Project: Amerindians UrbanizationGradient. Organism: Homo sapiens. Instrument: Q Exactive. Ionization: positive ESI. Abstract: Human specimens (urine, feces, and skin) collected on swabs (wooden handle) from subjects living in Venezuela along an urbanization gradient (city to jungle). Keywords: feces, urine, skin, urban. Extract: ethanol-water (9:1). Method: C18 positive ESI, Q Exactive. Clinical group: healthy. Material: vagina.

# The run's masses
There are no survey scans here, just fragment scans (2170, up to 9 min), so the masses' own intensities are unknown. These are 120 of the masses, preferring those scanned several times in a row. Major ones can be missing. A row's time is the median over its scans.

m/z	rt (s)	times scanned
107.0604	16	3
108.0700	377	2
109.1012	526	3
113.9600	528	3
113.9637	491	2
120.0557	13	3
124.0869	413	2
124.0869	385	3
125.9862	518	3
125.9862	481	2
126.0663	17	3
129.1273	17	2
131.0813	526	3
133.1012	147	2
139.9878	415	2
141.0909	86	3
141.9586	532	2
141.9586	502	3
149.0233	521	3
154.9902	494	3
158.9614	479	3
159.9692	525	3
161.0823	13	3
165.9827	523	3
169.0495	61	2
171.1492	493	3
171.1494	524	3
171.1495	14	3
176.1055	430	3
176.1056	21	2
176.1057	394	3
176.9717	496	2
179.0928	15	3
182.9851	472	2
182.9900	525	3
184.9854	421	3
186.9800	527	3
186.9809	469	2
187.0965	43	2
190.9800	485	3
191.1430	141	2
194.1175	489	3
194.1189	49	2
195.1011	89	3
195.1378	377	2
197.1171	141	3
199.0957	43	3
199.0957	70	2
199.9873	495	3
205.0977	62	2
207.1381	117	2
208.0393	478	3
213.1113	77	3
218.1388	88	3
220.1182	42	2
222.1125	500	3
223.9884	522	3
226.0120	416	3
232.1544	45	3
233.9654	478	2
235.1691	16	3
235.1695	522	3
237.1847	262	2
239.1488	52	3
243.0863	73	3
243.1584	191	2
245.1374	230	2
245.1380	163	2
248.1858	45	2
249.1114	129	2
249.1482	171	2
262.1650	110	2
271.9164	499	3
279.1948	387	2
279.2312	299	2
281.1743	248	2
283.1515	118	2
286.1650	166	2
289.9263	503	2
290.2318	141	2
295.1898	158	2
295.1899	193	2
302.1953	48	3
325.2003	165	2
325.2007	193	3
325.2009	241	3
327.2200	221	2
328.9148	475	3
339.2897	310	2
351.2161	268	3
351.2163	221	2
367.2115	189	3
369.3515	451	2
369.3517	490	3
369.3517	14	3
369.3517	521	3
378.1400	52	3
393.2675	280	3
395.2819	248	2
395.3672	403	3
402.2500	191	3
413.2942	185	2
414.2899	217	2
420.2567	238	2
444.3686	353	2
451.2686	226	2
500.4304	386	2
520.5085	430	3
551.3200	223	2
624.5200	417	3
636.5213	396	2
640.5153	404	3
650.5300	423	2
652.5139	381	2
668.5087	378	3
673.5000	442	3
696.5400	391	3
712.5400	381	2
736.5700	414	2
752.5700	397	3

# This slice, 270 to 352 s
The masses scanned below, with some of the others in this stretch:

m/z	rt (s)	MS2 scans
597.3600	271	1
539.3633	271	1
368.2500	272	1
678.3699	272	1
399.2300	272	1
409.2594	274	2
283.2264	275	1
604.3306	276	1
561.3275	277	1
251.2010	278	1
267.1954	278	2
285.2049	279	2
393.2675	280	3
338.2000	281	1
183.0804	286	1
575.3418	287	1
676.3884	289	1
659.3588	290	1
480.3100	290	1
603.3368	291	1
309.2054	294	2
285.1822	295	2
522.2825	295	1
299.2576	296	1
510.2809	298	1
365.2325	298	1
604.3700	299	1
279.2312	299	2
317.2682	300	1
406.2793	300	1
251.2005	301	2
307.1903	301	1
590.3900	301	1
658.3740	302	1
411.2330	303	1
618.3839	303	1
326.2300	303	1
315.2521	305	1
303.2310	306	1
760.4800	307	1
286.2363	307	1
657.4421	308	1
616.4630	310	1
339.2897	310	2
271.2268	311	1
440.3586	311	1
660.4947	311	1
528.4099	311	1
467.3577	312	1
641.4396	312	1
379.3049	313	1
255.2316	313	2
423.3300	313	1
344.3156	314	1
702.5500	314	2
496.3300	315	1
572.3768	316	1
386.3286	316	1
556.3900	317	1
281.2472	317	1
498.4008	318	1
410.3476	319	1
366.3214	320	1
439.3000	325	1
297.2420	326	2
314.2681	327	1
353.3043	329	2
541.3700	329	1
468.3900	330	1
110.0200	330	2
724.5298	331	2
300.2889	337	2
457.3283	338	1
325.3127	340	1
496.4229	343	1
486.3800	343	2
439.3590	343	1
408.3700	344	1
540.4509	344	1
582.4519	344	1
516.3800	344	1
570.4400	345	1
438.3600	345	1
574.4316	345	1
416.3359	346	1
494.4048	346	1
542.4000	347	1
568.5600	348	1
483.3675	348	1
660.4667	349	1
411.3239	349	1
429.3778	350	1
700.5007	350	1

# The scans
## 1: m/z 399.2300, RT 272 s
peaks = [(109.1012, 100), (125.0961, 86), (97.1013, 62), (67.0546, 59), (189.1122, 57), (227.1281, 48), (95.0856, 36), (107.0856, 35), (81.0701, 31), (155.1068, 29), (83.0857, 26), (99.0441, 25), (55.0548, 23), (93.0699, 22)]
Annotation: Fragments with one fitting formula: 109.1012 C8H13+, 107.0856 C8H11+, 97.1013 C7H13+, 95.0856 C7H11+, 93.0699 C7H9+, 83.0857 C6H11+, 81.0701 C6H9+, 67.0546 C5H7+, 55.0548 C4H7+. Candidate ion formulas, none certain: C20H35N2O4S+, score 0.10; C21H36O5P+, score 0.10.

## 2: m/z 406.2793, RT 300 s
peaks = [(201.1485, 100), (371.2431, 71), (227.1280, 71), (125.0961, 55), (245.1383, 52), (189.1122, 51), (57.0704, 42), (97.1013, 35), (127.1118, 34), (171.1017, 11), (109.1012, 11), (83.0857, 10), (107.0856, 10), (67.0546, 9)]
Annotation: Ion formula probably C20H40NO7+.
Peak formulas, by exact mass:
57.0704 C4H9+
67.0546 C5H7+
83.0857 C6H11+
97.1013 C7H13+
107.0856 C8H11+
109.1012 C8H13+
127.1118 C8H15O+
171.1017 C9H15O3+
189.1122 C9H17O4+
201.1485 C11H21O3+
245.1383 C12H21O5+
371.2431 C20H35O6+ (H2O + NH3 lost)

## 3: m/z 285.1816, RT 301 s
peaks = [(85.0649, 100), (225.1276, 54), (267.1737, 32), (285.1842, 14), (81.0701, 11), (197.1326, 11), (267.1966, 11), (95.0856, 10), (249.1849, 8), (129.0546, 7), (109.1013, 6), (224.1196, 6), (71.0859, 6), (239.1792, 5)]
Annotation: Fragments with one fitting formula: 109.1013 C8H13+, 95.0856 C7H11+, 81.0701 C6H9+, 71.0859 C5H11+.

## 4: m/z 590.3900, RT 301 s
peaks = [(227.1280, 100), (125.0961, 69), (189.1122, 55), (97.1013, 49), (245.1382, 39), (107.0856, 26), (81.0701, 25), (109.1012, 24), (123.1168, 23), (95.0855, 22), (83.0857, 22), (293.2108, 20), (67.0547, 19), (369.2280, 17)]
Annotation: Candidate ion formulas, none certain: C30H56NO10+, score 0.56. Under C30H56NO10+: assigned product ions: 369.2280 C20H33O6+, 293.2108 C18H29O3+, 245.1382 C12H21O5+, 227.1280 C12H19O4+, 189.1122 C9H17O4+, 123.1168 C9H15+, 109.1012 C8H13+, 107.0856 C8H11+, 97.1013 C7H13+, 95.0855 C7H11+, 83.0857 C6H11+, 81.0701 C6H9+, 67.0547 C5H7+.

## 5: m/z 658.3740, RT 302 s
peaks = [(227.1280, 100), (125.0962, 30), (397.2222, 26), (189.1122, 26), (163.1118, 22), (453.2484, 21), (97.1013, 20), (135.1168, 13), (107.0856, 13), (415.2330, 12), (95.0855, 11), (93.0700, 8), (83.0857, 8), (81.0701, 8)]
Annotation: Fragments with one fitting formula: 135.1168 C10H15+, 107.0856 C8H11+, 97.1013 C7H13+, 95.0855 C7H11+, 93.0700 C7H9+, 83.0857 C6H11+, 81.0701 C6H9+.

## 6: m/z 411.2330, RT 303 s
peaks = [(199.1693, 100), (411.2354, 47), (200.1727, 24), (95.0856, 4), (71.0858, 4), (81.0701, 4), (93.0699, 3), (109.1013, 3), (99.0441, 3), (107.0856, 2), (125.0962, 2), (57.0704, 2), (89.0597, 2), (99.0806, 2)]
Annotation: Ion formula probably C20H36NaO7+. This scan alone may not settle the call. Confidence 0.53.
Peak formulas, by exact mass:
95.0856 C7H11+
199.1693 C12H23O2+
411.2354 precursor

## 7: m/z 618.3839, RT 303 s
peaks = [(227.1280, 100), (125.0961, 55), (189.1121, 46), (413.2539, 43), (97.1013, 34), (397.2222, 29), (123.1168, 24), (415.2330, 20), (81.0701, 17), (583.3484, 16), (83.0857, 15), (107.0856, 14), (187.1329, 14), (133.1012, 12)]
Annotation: Ion formula probably C31H56NO11+.
Peak formulas, by exact mass:
81.0701 C6H9+
83.0857 C6H11+
97.1013 C7H13+
107.0856 C8H11+
123.1168 C9H15+
187.1329 C10H19O3+
189.1121 C9H17O4+
227.1280 C12H19O4+
397.2222 C21H33O7+
413.2539 C22H37O7+
415.2330 C21H35O8+
583.3484 C31H51O10+ (H2O + NH3 lost)

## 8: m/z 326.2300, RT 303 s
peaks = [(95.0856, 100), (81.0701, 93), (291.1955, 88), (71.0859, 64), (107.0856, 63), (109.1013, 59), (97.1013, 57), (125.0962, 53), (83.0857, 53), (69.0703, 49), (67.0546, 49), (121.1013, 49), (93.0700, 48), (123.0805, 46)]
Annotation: Fragments with one fitting formula: 109.1013 C8H13+, 107.0856 C8H11+, 97.1013 C7H13+, 95.0856 C7H11+, 93.0700 C7H9+, 83.0857 C6H11+, 81.0701 C6H9+, 71.0859 C5H11+, 69.0703 C5H9+, 67.0546 C5H7+.

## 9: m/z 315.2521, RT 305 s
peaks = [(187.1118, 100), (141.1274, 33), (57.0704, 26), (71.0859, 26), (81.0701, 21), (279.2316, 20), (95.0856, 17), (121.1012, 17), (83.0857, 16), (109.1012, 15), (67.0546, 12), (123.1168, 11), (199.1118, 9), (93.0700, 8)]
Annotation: Ion C18H35O4+, likely [M+H]+ of C18H34O4; structure open. Confidence 0.97.
Peak formulas, by exact mass:
57.0704 C4H9+
67.0546 C5H7+
71.0859 C5H11+
81.0701 C6H9+
83.0857 C6H11+
93.0700 C7H9+
95.0856 C7H11+
109.1012 C8H13+
123.1168 C9H15+
141.1274 C9H17O+
279.2316 C18H31O2+ (2 H2O lost)

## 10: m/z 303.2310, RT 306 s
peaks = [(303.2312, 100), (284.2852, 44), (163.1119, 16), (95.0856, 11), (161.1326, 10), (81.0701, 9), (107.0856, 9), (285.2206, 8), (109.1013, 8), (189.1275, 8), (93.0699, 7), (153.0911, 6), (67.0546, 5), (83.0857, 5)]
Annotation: Ion formula probably C20H31O2+. Confidence 0.77.
Peak formulas, by exact mass:
67.0546 C5H7+
81.0701 C6H9+
83.0857 C6H11+
93.0699 C7H9+
95.0856 C7H11+
107.0856 C8H11+
109.1013 C8H13+
153.0911 C9H13O2+
161.1326 C12H17+
163.1119 C11H15O+
189.1275 C13H17O+
285.2206 C20H29O+ (H2O lost)
303.2312 precursor

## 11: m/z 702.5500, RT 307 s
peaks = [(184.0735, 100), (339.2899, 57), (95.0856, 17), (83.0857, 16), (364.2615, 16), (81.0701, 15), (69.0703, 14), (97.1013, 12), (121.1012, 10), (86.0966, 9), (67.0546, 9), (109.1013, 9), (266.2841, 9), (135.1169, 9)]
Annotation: Fragments with one fitting formula: 135.1169 C10H15+, 109.1013 C8H13+, 97.1013 C7H13+, 95.0856 C7H11+, 86.0966 C5H12N+, 83.0857 C6H11+, 81.0701 C6H9+, 69.0703 C5H9+, 67.0546 C5H7+.

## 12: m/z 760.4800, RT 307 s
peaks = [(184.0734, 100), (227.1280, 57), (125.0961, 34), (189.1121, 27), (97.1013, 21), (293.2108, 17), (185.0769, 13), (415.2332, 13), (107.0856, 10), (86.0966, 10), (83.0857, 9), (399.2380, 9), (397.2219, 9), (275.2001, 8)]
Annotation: Fragments with one fitting formula: 107.0856 C8H11+, 97.1013 C7H13+, 86.0966 C5H12N+, 83.0857 C6H11+.

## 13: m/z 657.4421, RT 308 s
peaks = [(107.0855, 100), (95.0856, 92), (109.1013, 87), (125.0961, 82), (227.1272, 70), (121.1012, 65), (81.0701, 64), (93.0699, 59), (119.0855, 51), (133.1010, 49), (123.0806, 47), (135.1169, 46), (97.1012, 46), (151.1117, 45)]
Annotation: Fragments with one fitting formula: 135.1169 C10H15+, 119.0855 C9H11+, 109.1013 C8H13+, 107.0855 C8H11+, 97.1012 C7H13+, 95.0856 C7H11+, 93.0699 C7H9+, 81.0701 C6H9+. Candidate ion formulas, none certain: C32H65O13+, score 0.48.

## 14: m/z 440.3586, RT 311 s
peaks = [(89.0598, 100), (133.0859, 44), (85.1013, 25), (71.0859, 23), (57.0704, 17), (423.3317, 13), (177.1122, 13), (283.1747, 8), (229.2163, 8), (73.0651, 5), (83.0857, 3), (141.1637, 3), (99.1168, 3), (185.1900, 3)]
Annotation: Tentatively CCCCCCCCCCOCCOCCOCCOCCOCCOCCO or a related isomer (C22H46O7, [M+NH4]+). Confidence 0.64. Likely class: Organooxygen compounds.
Peak formulas, by exact mass:
57.0704 C4H9+
71.0859 C5H11+
73.0651 C4H9O+
85.1013 C6H13+
89.0598 C4H9O2+
177.1122 C8H17O4+
229.2163 C14H29O2+
283.1747 C12H27O7+
423.3317 C22H47O7+ (NH3 lost)

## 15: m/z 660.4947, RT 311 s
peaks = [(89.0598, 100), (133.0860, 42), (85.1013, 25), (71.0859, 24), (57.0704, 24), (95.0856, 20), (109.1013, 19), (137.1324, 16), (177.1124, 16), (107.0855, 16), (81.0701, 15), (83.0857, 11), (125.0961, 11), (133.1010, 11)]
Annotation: Fragments with one fitting formula: 137.1324 C10H17+, 109.1013 C8H13+, 107.0855 C8H11+, 95.0856 C7H11+, 89.0598 C4H9O2+, 85.1013 C6H13+, 83.0857 C6H11+, 81.0701 C6H9+, 71.0859 C5H11+, 57.0704 C4H9+.

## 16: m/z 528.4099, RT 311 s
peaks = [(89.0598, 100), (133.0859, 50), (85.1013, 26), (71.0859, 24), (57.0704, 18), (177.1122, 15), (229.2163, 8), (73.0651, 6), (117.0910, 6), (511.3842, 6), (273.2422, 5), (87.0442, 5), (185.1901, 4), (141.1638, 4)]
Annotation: Likely CCCCCCCCCCOCCOCCOCCOCCOCCOCCOCCOCCO or a close isomer (C26H54O9, [M+NH4]+). Confidence 0.71.
Peak formulas, by exact mass:
57.0704 C4H9+
71.0859 C5H11+
73.0651 C4H9O+
85.1013 C6H13+
87.0442 C4H7O2+
89.0598 C4H9O2+
117.0910 C6H13O2+
177.1122 C8H17O4+
229.2163 C14H29O2+
273.2422 C16H33O3+
511.3842 C26H55O9+ (NH3 lost)

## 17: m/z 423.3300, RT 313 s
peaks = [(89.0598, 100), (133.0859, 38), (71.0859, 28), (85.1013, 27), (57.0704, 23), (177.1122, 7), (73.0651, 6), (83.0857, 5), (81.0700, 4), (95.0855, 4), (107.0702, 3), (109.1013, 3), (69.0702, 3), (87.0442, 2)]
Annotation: Comes out with scan 14, and together they fit one molecule, C22H46O7, as [M+NH4]+ there and [M+H]+ here. Tentatively CCCCCCCCCCOCCOCCOCCOCCOCCOCCO or a related isomer (C22H46O7, [M+H]+). Confidence 0.59.
Peak formulas, by exact mass:
57.0704 C4H9+
71.0859 C5H11+
73.0651 C4H9O+
81.0700 C6H9+
83.0857 C6H11+
85.1013 C6H13+
89.0598 C4H9O2+
177.1122 C8H17O4+

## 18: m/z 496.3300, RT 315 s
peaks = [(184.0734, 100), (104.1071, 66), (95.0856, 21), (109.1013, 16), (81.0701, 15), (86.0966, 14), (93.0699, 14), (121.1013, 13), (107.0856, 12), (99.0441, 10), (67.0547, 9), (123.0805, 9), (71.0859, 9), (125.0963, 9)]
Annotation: Fragments with one fitting formula: 109.1013 C8H13+, 107.0856 C8H11+, 104.1071 C5H14NO+, 95.0856 C7H11+, 93.0699 C7H9+, 86.0966 C5H12N+, 81.0701 C6H9+, 71.0859 C5H11+, 67.0547 C5H7+. Candidate ion formulas, none certain: C24H50NO7S+, score 0.15.

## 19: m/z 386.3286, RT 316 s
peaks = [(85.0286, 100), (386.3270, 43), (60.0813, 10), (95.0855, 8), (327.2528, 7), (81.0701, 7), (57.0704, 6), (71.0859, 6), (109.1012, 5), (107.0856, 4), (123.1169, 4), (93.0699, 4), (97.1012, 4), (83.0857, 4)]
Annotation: Level 3: CAR 15:0 | C22H43NO4 | [M+H]+. The spectrum gives chain length, not branching or attachment site.
Peak formulas, by exact mass:
57.0704 C4H9+
60.0813 C3H10N+
71.0859 C5H11+
81.0701 C6H9+
85.0286 C4H5O2+
95.0855 C7H11+
109.1012 C8H13+
327.2528 C19H35O4+ (C3H9N lost)
386.3270 precursor

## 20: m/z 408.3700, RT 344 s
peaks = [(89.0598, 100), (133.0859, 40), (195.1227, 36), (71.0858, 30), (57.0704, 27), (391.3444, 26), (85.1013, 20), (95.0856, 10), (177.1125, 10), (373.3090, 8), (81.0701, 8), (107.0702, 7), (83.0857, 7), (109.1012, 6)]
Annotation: Tentatively 2-[2-[2-(2-tetradecoxyethoxy)ethoxy]ethoxy]ethanol, CCCCCCCCCCCCCCOCCOCCOCCOCCO or a related isomer (C22H46O5, [M+NH4]+). Confidence 0.67.
Peak formulas, by exact mass:
57.0704 C4H9+
71.0858 C5H11+
81.0701 C6H9+
83.0857 C6H11+
85.1013 C6H13+
95.0856 C7H11+
107.0702 C4H11O3+
109.1012 C8H13+
195.1227 C8H19O5+
391.3444 C22H47O5+ (NH3 lost)

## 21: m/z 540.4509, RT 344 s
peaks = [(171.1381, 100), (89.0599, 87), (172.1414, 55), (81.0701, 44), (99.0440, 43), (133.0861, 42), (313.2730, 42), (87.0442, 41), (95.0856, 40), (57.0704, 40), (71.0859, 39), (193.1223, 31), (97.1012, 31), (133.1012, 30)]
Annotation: Fragments with one fitting formula: 97.1012 C7H13+, 95.0856 C7H11+, 89.0599 C4H9O2+, 87.0442 C4H7O2+, 81.0701 C6H9+, 71.0859 C5H11+, 57.0704 C4H9+.

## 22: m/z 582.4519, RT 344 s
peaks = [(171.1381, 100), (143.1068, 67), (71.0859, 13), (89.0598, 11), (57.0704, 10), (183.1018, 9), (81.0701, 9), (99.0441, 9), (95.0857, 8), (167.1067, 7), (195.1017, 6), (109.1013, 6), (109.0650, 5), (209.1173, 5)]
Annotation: Candidate ion formulas, none certain: C37H60NO4+, score 0.80. Under C37H60NO4+: peaks explained: 209.1173 C12H17O3+, 195.1017 C11H15O3+, 183.1018 C10H15O3+, 171.1381 C10H19O2+, 167.1067 C10H15O2+, 143.1068 C8H15O2+, 109.1013 C8H13+, 109.0650 C7H9O+, 99.0441 C5H7O2+, 95.0857 C7H11+, 81.0701 C6H9+, 71.0859 C5H11+, 57.0704 C4H9+.

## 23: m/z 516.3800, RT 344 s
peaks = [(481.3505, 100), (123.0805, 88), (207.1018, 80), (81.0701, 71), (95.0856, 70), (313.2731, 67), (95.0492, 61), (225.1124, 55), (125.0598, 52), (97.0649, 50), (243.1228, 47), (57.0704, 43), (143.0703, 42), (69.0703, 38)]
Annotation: Fragments with one fitting formula: 95.0856 C7H11+, 81.0701 C6H9+, 69.0703 C5H9+, 57.0704 C4H9+.

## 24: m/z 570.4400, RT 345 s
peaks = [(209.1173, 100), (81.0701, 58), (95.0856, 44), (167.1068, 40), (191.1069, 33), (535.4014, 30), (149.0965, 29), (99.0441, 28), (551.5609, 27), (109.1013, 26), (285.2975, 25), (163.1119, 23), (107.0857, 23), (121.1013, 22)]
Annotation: Losses from the precursor: H2O + NH3 to 535.4014. Fragments with one fitting formula: 109.1013 C8H13+, 107.0857 C8H11+, 95.0856 C7H11+, 81.0701 C6H9+.

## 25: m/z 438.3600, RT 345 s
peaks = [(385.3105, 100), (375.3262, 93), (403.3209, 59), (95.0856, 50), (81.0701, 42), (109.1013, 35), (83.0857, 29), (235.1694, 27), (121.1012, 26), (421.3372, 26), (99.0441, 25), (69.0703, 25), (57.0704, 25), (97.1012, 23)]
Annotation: Ion C26H48NO4+, likely [M+NH4]+ of C26H44O4; structure open. This scan alone may not settle the call. Confidence 0.86.
Peak formulas, by exact mass:
57.0704 C4H9+
69.0703 C5H9+
81.0701 C6H9+
83.0857 C6H11+
95.0856 C7H11+
97.1012 C7H13+
99.0441 C5H7O2+
109.1013 C8H13+
235.1694 C15H23O2+
375.3262 C25H43O2+ (CH5NO2 lost)
385.3105 C26H41O2+ (2 H2O + NH3 lost)
403.3209 C26H43O3+ (H2O + NH3 lost)

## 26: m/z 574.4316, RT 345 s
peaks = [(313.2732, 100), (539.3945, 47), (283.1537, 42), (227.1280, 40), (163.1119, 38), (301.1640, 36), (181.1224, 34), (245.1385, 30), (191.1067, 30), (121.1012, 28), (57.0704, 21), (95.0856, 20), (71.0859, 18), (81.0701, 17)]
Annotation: Ion formula probably C31H60NO8+.
Peak formulas, by exact mass:
57.0704 C4H9+
71.0859 C5H11+
81.0701 C6H9+
95.0856 C7H11+
163.1119 C11H15O+
181.1224 C11H17O2+
191.1067 C12H15O2+
227.1280 C12H19O4+
245.1385 C12H21O5+
283.1537 C15H23O5+
301.1640 C15H25O6+
313.2732 C19H37O3+
539.3945 C31H55O7+ (H2O + NH3 lost)

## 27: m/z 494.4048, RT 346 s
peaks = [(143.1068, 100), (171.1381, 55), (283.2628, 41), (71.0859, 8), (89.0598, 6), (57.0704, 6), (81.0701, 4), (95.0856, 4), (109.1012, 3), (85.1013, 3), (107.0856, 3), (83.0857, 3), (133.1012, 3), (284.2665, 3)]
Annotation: Tentatively CCCCCCCCCCCCCCCC(=O)OCCOCCOCCOCCOCCO or a related isomer (C26H52O7, [M+NH4]+). Confidence 0.51.
Peak formulas, by exact mass:
57.0704 C4H9+
71.0859 C5H11+
81.0701 C6H9+
95.0856 C7H11+
143.1068 C8H15O2+
171.1381 C10H19O2+

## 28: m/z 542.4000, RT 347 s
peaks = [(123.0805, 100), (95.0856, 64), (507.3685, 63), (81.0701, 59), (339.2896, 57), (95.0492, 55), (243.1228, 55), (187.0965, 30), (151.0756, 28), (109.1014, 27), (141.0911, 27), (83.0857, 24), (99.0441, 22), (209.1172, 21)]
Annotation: Fragments with one fitting formula: 109.1014 C8H13+, 95.0856 C7H11+, 83.0857 C6H11+, 81.0701 C6H9+.

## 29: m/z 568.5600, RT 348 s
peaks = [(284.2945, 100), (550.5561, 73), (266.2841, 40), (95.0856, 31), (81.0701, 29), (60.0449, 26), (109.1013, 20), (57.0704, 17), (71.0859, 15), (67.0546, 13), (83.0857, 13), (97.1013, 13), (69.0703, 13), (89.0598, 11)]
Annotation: Fragments with one fitting formula: 109.1013 C8H13+, 97.1013 C7H13+, 95.0856 C7H11+, 89.0598 C4H9O2+, 83.0857 C6H11+, 81.0701 C6H9+, 71.0859 C5H11+, 69.0703 C5H9+, 67.0546 C5H7+, 60.0449 C2H6NO+, 57.0704 C4H9+.

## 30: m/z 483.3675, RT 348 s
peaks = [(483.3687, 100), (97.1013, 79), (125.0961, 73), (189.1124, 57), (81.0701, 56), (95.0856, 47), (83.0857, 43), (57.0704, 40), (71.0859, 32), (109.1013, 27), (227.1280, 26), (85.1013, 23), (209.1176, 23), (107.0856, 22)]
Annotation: Ion formula probably C28H51O6+. Possibly formed in the source. Confidence 0.89.
Peak formulas, by exact mass:
57.0704 C4H9+
71.0859 C5H11+
81.0701 C6H9+
83.0857 C6H11+
85.1013 C6H13+
95.0856 C7H11+
97.1013 C7H13+
107.0856 C8H11+
109.1013 C8H13+
189.1124 C9H17O4+
209.1176 C12H17O3+
227.1280 C12H19O4+
483.3687 precursor

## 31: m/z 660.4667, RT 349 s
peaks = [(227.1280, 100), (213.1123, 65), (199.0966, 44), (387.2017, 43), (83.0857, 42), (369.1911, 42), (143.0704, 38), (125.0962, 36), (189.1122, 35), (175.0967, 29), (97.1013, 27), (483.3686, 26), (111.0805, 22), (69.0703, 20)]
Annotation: Ion formula probably C35H66NO10+.
Peak formulas, by exact mass:
69.0703 C5H9+
83.0857 C6H11+
97.1013 C7H13+
111.0805 C7H11O+
143.0704 C7H11O3+
175.0967 C8H15O4+
189.1122 C9H17O4+
199.0966 C10H15O4+
213.1123 C11H17O4+
227.1280 C12H19O4+
387.2017 C19H31O8+
483.3686 C28H51O6+

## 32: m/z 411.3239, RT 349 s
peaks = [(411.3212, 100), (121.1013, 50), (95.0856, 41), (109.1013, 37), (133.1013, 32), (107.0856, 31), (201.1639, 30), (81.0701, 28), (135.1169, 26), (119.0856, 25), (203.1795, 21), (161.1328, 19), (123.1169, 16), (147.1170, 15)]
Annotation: Fragments with one fitting formula: 161.1328 C12H17+, 147.1170 C11H15+, 135.1169 C10H15+, 123.1169 C9H15+, 119.0856 C9H11+, 109.1013 C8H13+, 107.0856 C8H11+, 95.0856 C7H11+, 81.0701 C6H9+. Candidate ion formulas, none certain: C28H43O2+, score 0.46.

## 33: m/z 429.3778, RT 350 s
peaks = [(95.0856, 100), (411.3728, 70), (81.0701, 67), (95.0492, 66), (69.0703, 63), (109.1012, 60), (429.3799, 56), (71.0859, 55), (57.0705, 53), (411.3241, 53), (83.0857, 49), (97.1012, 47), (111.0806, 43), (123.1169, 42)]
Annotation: Fragments with one fitting formula: 123.1169 C9H15+, 109.1012 C8H13+, 97.1012 C7H13+, 95.0856 C7H11+, 83.0857 C6H11+, 81.0701 C6H9+, 71.0859 C5H11+, 69.0703 C5H9+, 57.0705 C4H9+.

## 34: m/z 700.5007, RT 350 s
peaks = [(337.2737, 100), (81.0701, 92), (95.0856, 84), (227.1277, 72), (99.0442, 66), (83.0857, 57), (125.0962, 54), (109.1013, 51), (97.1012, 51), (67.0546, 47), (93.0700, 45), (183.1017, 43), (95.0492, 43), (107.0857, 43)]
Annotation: Ion formula probably C38H70NO10+.
Peak formulas, by exact mass:
67.0546 C5H7+
81.0701 C6H9+
83.0857 C6H11+
93.0700 C7H9+
95.0492 C6H7O+
95.0856 C7H11+
97.1012 C7H13+
99.0442 C5H7O2+
107.0857 C8H11+
109.1013 C8H13+
183.1017 C10H15O3+
227.1277 C12H19O4+
337.2737 C21H37O3+

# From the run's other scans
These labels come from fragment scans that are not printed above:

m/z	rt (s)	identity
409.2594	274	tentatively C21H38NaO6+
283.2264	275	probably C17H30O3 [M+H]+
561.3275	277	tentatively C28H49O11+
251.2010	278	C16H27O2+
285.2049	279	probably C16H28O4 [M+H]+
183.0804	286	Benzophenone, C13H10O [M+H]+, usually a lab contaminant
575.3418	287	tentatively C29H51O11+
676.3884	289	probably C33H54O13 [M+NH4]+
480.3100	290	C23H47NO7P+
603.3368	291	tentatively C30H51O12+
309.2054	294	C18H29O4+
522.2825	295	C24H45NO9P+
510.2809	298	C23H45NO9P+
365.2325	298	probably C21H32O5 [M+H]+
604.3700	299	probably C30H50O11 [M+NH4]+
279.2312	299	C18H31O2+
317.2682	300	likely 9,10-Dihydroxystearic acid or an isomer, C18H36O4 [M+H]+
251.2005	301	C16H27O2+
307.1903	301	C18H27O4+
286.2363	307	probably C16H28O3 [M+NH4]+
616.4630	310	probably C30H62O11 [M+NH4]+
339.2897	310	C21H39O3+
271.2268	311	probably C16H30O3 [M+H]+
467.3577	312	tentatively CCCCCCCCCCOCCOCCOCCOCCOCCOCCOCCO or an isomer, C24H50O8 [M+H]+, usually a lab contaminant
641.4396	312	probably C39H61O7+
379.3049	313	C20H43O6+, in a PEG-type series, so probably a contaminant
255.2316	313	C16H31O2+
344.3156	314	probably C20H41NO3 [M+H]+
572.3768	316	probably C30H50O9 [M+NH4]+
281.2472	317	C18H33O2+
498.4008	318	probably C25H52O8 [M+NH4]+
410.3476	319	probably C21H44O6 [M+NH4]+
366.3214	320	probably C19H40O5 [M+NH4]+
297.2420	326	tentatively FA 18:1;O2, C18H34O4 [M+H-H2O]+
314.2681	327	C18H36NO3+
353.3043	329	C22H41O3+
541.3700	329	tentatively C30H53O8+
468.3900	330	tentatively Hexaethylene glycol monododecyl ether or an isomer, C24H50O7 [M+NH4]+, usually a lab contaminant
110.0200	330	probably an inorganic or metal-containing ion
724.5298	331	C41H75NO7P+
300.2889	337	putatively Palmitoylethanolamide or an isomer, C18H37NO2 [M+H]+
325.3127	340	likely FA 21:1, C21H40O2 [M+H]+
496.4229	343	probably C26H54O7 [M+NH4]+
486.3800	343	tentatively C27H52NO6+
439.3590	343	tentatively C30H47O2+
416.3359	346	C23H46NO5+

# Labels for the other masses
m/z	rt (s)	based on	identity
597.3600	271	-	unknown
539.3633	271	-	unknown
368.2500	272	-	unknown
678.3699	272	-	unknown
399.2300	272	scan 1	unknown
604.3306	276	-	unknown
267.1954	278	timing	probably [M+H-H2O]+ of the molecule that gives 285.2049 (C16H28O4)
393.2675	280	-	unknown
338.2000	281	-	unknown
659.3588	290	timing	probably [M+H]+ of the molecule that gives 676.3884 (C33H54O13)
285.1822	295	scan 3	unknown
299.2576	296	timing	probably [M+H-H2O]+ of the molecule that gives 317.2682 (likely 9,10-Dihydroxystearic acid or an isomer)
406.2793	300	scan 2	tentatively C20H40NO7+
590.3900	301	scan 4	unknown
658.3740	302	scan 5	unknown
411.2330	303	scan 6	tentatively C20H36NaO7+
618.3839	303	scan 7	tentatively C31H56NO11+
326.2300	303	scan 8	unknown
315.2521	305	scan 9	probably C18H34O4 [M+H]+
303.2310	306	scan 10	tentatively C20H31O2+
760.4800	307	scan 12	unknown
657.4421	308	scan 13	unknown
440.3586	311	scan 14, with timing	probably [M+NH4]+ of the molecule that gives 423.3300 (tentatively CCCCCCCCCCOCCOCCOCCOCCOCCOCCO or an isomer), usually a lab contaminant
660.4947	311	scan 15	unknown
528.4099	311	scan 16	likely CCCCCCCCCCOCCOCCOCCOCCOCCOCCOCCOCCO or an isomer, C26H54O9 [M+NH4]+, usually a lab contaminant
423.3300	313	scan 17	tentatively CCCCCCCCCCOCCOCCOCCOCCOCCOCCO or an isomer, C22H46O7 [M+H]+, usually a lab contaminant
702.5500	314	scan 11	unknown
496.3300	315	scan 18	unknown
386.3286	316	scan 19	CAR 15:0, C22H43NO4 [M+H]+
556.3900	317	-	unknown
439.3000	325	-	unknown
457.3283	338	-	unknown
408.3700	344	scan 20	tentatively 2-[2-[2-(2-tetradecoxyethoxy)ethoxy]ethoxy]ethanol or an isomer, C22H46O5 [M+NH4]+, usually a lab contaminant
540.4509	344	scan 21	unknown
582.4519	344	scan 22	unknown
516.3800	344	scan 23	unknown
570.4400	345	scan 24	unknown
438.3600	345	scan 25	probably C26H44O4 [M+NH4]+
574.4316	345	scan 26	tentatively C31H60NO8+
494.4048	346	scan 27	tentatively CCCCCCCCCCCCCCCC(=O)OCCOCCOCCOCCOCCO or an isomer, C26H52O7 [M+NH4]+, usually a lab contaminant
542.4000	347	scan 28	unknown
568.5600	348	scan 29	unknown
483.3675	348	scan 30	tentatively C28H51O6+
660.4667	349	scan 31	tentatively C35H66NO10+
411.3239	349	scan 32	unknown
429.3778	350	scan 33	unknown
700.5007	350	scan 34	tentatively C38H70NO10+

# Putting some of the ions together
- At 279 s, 2 masses probably come from one molecule, C16H28O4: 285.2049 [M+H]+ and 267.1954 [M+H-H2O]+.
- At 289 s, 2 masses probably come from one molecule, C33H54O13: 676.3884 [M+NH4]+ and 659.3588 [M+H]+.
- At 300 s, 2 masses probably come from one molecule, likely 9,10-Dihydroxystearic acid or an isomer (C18H36O4): 317.2682 [M+H]+ and 299.2576 [M+H-H2O]+.
- At 313 s, 2 masses probably come from one molecule, tentatively CCCCCCCCCCOCCOCCOCCOCCOCCOCCO or an isomer (C22H46O7), usually a lab contaminant: 423.3300 [M+H]+ and 440.3586 [M+NH4]+.